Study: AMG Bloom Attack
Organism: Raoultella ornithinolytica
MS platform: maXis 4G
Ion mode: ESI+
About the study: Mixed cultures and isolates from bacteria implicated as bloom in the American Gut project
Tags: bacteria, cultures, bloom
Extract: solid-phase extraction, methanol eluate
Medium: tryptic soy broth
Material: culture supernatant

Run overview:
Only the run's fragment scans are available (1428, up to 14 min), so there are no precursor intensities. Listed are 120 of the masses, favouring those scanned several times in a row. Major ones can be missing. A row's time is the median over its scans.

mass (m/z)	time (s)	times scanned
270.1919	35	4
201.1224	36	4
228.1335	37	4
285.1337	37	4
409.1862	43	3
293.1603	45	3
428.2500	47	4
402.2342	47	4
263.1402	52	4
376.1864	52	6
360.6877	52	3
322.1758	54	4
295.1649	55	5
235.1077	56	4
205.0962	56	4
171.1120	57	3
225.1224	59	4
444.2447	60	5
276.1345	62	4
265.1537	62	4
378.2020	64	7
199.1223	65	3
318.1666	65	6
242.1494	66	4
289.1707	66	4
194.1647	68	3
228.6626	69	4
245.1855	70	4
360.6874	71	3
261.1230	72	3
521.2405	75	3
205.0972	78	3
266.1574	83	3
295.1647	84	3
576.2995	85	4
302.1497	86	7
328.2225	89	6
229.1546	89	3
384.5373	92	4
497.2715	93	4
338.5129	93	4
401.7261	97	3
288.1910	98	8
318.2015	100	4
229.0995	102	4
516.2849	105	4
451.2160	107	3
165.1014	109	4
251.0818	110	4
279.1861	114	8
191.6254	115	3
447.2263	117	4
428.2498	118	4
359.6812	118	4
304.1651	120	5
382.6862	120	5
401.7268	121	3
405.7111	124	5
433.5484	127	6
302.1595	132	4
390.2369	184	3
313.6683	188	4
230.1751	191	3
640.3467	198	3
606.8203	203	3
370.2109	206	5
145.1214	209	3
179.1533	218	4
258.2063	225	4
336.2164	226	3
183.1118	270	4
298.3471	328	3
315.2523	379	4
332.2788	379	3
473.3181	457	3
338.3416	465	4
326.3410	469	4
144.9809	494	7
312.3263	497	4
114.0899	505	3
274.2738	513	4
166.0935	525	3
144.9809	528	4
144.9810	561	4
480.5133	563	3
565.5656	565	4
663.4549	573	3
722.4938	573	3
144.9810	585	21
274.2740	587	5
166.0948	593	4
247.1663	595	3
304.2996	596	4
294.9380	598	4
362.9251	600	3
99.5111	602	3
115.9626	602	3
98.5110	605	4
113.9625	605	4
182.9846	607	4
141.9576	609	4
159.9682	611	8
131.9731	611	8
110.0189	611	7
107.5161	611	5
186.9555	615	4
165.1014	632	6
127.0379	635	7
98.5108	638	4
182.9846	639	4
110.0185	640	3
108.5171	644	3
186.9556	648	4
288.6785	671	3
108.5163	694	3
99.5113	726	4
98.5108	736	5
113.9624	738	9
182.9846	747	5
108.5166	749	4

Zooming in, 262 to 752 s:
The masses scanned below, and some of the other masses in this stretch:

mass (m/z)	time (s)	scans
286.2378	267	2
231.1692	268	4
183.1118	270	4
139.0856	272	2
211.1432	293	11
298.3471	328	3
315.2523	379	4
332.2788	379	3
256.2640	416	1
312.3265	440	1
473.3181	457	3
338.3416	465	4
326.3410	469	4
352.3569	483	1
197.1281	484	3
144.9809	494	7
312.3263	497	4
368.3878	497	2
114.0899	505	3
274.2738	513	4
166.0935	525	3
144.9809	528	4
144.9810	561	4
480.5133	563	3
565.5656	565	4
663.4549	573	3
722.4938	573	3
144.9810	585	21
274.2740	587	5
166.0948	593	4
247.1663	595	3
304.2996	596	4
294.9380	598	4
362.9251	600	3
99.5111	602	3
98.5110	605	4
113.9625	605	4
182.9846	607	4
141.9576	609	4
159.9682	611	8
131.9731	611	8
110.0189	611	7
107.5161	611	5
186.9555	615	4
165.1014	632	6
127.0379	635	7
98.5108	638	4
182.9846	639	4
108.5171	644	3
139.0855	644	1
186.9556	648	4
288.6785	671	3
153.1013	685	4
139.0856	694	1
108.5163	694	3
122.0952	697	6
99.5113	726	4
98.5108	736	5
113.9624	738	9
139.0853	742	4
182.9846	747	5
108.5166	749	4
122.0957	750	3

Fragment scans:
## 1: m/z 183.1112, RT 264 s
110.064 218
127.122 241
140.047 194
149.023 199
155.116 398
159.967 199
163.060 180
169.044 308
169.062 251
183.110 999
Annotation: Ion formula probably C9H15N2O2+. This scan alone may not settle the call.

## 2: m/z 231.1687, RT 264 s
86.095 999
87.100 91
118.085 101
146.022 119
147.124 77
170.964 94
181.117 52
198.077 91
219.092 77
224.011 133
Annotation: C11H23N2O3+; most likely C11H22N2O3 as [M+H]+. No structure assigned. (p = 0.74). Likely class: Carboxylic acids and derivatives.
Assigned peaks:
- 118.085 = C5H12NO2+
- 86.095 = C5H12N+
Ranked candidates for C11H22N2O3 [M+H]+:
- Leucylvaline, CC(C)CC(N)C(=O)NC(C(=O)O)C(C)C, p=12%
- none of these, p=88%

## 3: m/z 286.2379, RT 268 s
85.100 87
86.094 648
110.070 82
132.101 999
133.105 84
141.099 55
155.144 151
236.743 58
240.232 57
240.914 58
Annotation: C16H32NO3+; most likely C16H31NO3 as [M+H]+. No structure assigned. (p = 0.98). Likely class: Carboxylic acids and derivatives.
Assigned peaks:
- 240.232 = C15H30NO+ (CH2O2 lost)
- 155.144 = C10H19O+
- 132.101 = C6H14NO2+
- 86.094 = C5H12N+
- 85.100 = C6H13+

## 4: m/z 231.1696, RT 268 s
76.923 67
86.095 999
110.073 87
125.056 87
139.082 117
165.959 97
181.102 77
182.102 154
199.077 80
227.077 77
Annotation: [M+H]+ of C11H22N2O3; a weak lead is ValylIsoleucine, CCC(C)C(NC(=O)C(N)C(C)C)C(=O)O or something close to it. (p = 0.68). Likely class: Carboxylic acids and derivatives. This scan alone may not settle the call.
Assigned peaks:
- 86.095 = C5H12N+

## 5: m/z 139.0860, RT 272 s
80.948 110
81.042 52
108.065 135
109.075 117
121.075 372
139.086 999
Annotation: C7H11N2O+; most likely C7H10N2O as [M+H]+. No structure assigned. (p = 0.90).
Assigned peaks:
- 139.086 = C7H11N2O+ precursor
- 121.075 = C7H9N2+ (H2O lost)
- 109.075 = C6H9N2+ (CH2O lost)
Ranked candidates for C7H10N2O [M+H]+:
- 3-(2-methyl-1H-imidazol-5-yl)prop-2-en-1-ol, Cc1ncc(C=CCO)[nH]1, p=37%
- 6,7-dihydro-5H-pyrrolo[1,2-a]imidazol-7-ylmethanol, OCC1CCn2ccnc21, p=10%
- (5-cyclopropyl-1H-imidazol-2-yl)methanol, OCc1ncc(C2CC2)[nH]1, p=8%
- none of these, p=45%

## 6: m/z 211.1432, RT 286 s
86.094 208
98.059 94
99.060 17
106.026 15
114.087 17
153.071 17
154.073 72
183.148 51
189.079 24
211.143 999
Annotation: Composition C11H19N2O2+; not identified further. (p = 0.99). Likely class: Carboxylic acids and derivatives.
Assigned peaks:
- 211.143 = C11H19N2O2+ precursor
- 183.148 = C10H19N2O+ (CO lost)
- 98.059 = C5H8NO+
- 86.094 = C5H12N+
Ranked candidates for C11H18N2O2 [M+H]+:
- Cyclo(proline-leucine), CC(C)CC1NC(=O)C2CCCN2C1=O, p=16%
- CCCCC1NC(=O)C2CCCN2C1=O, p=4%
- none of these, p=80%

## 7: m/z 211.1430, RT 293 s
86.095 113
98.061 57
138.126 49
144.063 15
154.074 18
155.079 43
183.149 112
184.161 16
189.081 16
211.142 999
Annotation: Composition C11H19N2O2+; not identified further. (p = 0.97). Likely class: Carboxylic acids and derivatives.
Assigned peaks:
- 211.142 = C11H19N2O2+ precursor
- 183.149 = C10H19N2O+ (CO lost)
- 155.079 = C7H11N2O2+ (C4H8 lost)
- 138.126 = C9H16N+ (C2H3NO2 lost)
- 86.095 = C5H12N+
Ranked candidates for C11H18N2O2 [M+H]+:
- Cyclo(proline-leucine), CC(C)CC1NC(=O)C2CCCN2C1=O, p=35%
- CCCCC1NC(=O)C2CCCN2C1=O, p=5%
- none of these, p=60%

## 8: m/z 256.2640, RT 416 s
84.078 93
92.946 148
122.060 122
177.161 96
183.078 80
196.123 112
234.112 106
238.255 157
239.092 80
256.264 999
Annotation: Ion formula probably C16H34NO+. This scan alone may not settle the call.

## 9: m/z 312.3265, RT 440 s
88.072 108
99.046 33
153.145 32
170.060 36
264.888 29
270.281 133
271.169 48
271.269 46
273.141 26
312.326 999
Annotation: Ion formula probably C20H42NO+. This scan alone may not settle the call.

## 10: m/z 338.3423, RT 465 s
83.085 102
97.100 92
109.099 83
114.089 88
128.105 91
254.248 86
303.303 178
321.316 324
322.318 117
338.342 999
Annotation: C22H44NO+; most likely C22H43NO as [M+H]+. No structure assigned. (p = 0.96).
Assigned peaks:
- 338.342 = C22H44NO+ precursor
- 321.316 = C22H41O+ (NH3 lost)
- 303.303 = C22H39+ (H2O + NH3 lost)
- 254.248 = C16H32NO+ (C6H12 lost)
- 128.105 = C7H14NO+
- 114.089 = C6H12NO+
- 109.099 = C8H13+
- 97.100 = C7H13+
- 83.085 = C6H11+

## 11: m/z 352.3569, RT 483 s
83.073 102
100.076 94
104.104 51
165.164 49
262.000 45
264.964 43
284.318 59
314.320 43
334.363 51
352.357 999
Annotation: Fragments with one fitting formula: 165.164 C12H21+. Formula: undetermined. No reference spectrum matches.

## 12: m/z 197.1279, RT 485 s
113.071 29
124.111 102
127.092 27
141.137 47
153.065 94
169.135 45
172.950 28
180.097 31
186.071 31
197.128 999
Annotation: Composition C10H17N2O2+; not identified further. (p = 0.95).
Assigned peaks:
- 197.128 = C10H17N2O2+ precursor
- 153.065 = C7H9N2O2+ (C3H8 lost)
- 141.137 = C8H17N2+ (C2O2 lost)
- 124.111 = C8H14N+ (C2H3NO2 lost)
- 113.071 = C5H9N2O+ (C5H8O lost)
Ranked candidates for C10H16N2O2 [M+H]+:
- CCCC1NC(=O)C2CCCN2C1=O, p=7%
- 11-methyl-1,4-diazaspiro[5.5]undecane-2,5-dione, CC1CCCCC12NC(=O)CNC2=O, p=3%
- none of these, p=90%

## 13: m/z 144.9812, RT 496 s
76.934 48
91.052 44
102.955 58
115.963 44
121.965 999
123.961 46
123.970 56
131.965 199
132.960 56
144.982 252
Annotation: Ion formula probably C2H7ClO3P+. This scan alone may not settle the call. Some main peaks are unassigned, so the spectrum may be mixed.

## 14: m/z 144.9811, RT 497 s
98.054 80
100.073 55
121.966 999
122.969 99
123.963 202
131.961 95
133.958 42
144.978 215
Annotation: Likely inorganic or metal-containing ion. (p = 0.80)

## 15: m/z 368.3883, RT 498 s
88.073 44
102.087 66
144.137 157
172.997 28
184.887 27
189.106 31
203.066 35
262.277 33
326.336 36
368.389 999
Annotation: Ion formula probably C24H50NO+.

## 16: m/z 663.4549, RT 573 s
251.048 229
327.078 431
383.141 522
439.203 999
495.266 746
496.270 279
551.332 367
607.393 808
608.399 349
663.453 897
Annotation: Neutral formula C42H63O4P ([M+H]+); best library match Tris(2,4-di-tert-butylphenyl)phosphate, SMILES CC(C)(C)c1ccc(OP(=O)(Oc2ccc(C(C)(C)C)cc2C(C)(C)C)Oc2ccc(C(C)(C)C)cc2C(C)(C)C)c(C(C)(C)C)c1. (Organic phosphoric acids and derivatives).
Assigned peaks:
- 663.453 = C42H64O4P+ precursor
- 607.393 = C38H56O4P+ (C4H8 lost)
- 495.266 = C30H40O4P+
- 439.203 = C26H32O4P+
- 383.141 = C22H24O4P+

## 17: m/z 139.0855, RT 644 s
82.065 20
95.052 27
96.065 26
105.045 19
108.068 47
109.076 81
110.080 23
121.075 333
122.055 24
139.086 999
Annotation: C7H11N2O+; most likely C7H10N2O as [M+H]+. No structure assigned. (p = 0.90).
Assigned peaks:
- 139.086 = C7H11N2O+ precursor
- 121.075 = C7H9N2+ (H2O lost)
- 109.076 = C6H9N2+ (CH2O lost)
- 105.045 = C6H5N2+
- 82.065 = C5H8N+ (C2H3NO lost)
Ranked candidates for C7H10N2O [M+H]+:
- 2-(3-methylpyrazin-2-yl)ethanol, Cc1nccnc1CCO, p=15%
- 2-(6-methylpyrazin-2-yl)ethanol, Cc1cncc(CCO)n1, p=15%
- 2-(5-methylpyrazin-2-yl)ethanol, Cc1cnc(CCO)cn1, p=5%
- 3-(2-methyl-1H-imidazol-5-yl)prop-2-en-1-ol, Cc1ncc(C=CCO)[nH]1, p=3%
- none of these, p=62%

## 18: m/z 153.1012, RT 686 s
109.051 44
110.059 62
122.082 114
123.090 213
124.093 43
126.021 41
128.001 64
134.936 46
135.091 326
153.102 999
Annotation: C8H13N2O+; most likely C8H12N2O as [M+H]+. No structure assigned. (p = 0.92).
Assigned peaks:
- 153.102 = C8H13N2O+ precursor
- 135.091 = C8H11N2+ (H2O lost)
- 123.090 = C7H11N2+ (CH2O lost)
- 110.059 = C6H8NO+ (C2H5N lost)

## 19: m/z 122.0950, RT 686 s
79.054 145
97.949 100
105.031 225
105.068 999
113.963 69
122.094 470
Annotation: Composition C8H12N+; not identified further. (p = 1.00). Likely class: Benzene and substituted derivatives.
Assigned peaks:
- 105.068 = C8H9+ (NH3 lost)
- 79.054 = C6H7+ (C2H5N lost)

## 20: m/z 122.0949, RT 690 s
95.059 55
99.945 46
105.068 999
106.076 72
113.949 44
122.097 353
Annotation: Composition C8H12N+; not identified further. (p = 0.99). Likely class: Benzene and substituted derivatives.
Assigned peaks:
- 122.097 = C8H12N+ precursor
- 105.068 = C8H9+ (NH3 lost)

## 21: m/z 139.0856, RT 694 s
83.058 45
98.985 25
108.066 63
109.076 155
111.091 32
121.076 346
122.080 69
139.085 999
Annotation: C7H11N2O+; most likely C7H10N2O as [M+H]+. No structure assigned. (p = 0.91).
Assigned peaks:
- 139.085 = C7H11N2O+ precursor
- 121.076 = C7H9N2+ (H2O lost)
- 111.091 = C6H11N2+ (CO lost)
- 109.076 = C6H9N2+ (CH2O lost)
Ranked candidates for C7H10N2O [M+H]+:
- 2-(3-methylpyrazin-2-yl)ethanol, Cc1nccnc1CCO, p=15%
- 2-(6-methylpyrazin-2-yl)ethanol, Cc1cncc(CCO)n1, p=15%
- 2-(5-methylpyrazin-2-yl)ethanol, Cc1cnc(CCO)cn1, p=5%
- 3-(2-methyl-1H-imidazol-5-yl)prop-2-en-1-ol, Cc1ncc(C=CCO)[nH]1, p=3%
- none of these, p=62%

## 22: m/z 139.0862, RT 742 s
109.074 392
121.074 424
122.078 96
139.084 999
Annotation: C7H11N2O+; most likely C7H10N2O as [M+H]+. No structure assigned. (p = 0.92).
Assigned peaks:
- 139.084 = C7H11N2O+ precursor
- 121.074 = C7H9N2+ (H2O lost)
- 109.074 = C6H9N2+ (CH2O lost)
Ranked candidates for C7H10N2O [M+H]+:
- 2-(3-methylpyrazin-2-yl)ethanol, Cc1nccnc1CCO, p=16%
- 2-(6-methylpyrazin-2-yl)ethanol, Cc1cncc(CCO)n1, p=16%
- 2-(5-methylpyrazin-2-yl)ethanol, Cc1cnc(CCO)cn1, p=5%
- 3-(2-methyl-1H-imidazol-5-yl)prop-2-en-1-ol, Cc1ncc(C=CCO)[nH]1, p=3%
- none of these, p=60%

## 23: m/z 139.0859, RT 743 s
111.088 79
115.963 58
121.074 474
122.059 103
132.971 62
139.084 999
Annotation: C7H11N2O+; most likely C7H10N2O as [M+H]+. No structure assigned. (p = 0.91).
Assigned peaks:
- 139.084 = C7H11N2O+ precursor
- 122.059 = C7H8NO+ (NH3 lost)
- 121.074 = C7H9N2+ (H2O lost)
Ranked candidates for C7H10N2O [M+H]+:
- 3,4,5,6-tetrahydro-2H-cyclopenta[c]pyrazole-3a-carbaldehyde, O=CC12CCCC1=NNC2, p=7%
- 2,4-diamino-6-methylphenol, Cc1cc(N)cc(N)c1O, p=4%
- none of these, p=89%

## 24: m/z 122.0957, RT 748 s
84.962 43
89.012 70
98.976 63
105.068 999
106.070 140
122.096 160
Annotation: Composition C8H12N+; not identified further. (p = 1.00). Likely class: Benzene and substituted derivatives.
Assigned peaks:
- 122.096 = C8H12N+ precursor
- 105.068 = C8H9+ (NH3 lost)

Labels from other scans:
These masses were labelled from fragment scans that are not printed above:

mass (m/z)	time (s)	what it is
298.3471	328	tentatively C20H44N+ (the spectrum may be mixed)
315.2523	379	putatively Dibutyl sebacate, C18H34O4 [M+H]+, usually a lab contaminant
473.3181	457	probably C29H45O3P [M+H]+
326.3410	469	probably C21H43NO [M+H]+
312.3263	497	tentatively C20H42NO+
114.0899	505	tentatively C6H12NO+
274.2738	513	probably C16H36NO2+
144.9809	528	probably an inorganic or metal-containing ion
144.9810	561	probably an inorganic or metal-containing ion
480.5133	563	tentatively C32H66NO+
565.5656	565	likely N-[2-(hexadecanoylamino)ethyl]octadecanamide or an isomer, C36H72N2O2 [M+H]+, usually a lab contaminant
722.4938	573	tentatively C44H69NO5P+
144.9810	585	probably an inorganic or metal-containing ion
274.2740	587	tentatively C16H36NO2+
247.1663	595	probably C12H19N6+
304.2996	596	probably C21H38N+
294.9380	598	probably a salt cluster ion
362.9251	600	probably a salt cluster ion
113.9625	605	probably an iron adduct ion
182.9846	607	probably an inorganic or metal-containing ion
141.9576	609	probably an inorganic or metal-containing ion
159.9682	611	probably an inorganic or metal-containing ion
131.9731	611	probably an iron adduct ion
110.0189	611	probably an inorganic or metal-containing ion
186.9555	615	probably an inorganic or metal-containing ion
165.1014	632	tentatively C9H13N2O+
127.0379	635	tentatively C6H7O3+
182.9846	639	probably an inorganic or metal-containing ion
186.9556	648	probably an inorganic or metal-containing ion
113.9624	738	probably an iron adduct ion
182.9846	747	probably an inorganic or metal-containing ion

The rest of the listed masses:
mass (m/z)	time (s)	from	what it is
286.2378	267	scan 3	probably C16H31NO3 [M+H]+
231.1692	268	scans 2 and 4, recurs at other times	tentatively ValylIsoleucine or an isomer, C11H22N2O3 [M+H]+ (perhaps background, or a peak's tail)
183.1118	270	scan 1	tentatively C9H15N2O2+
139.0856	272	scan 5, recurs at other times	probably C7H10N2O [M+H]+ (perhaps background, or a peak's tail)
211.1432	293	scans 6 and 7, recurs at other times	C11H19N2O2+ (perhaps background, or a peak's tail)
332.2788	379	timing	probably [M+NH4]+ of the molecule that gives 315.2523 (putatively Dibutyl sebacate), usually a lab contaminant
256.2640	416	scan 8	tentatively C16H34NO+
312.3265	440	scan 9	tentatively C20H42NO+
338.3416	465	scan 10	probably C22H43NO [M+H]+
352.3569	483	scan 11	unknown
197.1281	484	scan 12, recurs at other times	C10H17N2O2+ (perhaps background, or a peak's tail)
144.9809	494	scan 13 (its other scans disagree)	tentatively C2H7ClO3P+ (the spectrum may be mixed)
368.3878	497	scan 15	tentatively C24H50NO+
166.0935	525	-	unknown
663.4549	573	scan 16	putatively Tris(2,4-di-tert-butylphenyl)phosphate, C42H63O4P [M+H]+, usually a lab contaminant
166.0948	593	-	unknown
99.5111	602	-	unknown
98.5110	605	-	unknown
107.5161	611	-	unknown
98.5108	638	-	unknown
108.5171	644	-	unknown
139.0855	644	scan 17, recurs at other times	probably C7H10N2O [M+H]+ (perhaps background, or a peak's tail)
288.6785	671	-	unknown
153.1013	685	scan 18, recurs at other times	probably C8H12N2O [M+H]+ (perhaps background, or a peak's tail)
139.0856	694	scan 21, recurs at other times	probably C7H10N2O [M+H]+ (perhaps background, or a peak's tail)
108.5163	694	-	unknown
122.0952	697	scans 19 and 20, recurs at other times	C8H12N+ (perhaps background, or a peak's tail)
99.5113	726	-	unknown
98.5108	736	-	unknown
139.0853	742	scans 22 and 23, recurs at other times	probably C7H10N2O [M+H]+ (perhaps background, or a peak's tail)
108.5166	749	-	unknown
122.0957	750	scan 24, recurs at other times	C8H12N+ (perhaps background, or a peak's tail)

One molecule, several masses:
- At 379 s, 2 masses probably come from one molecule, putatively Dibutyl sebacate (C18H34O4), usually a lab contaminant: 315.2523 [M+H]+ and 332.2788 [M+NH4]+.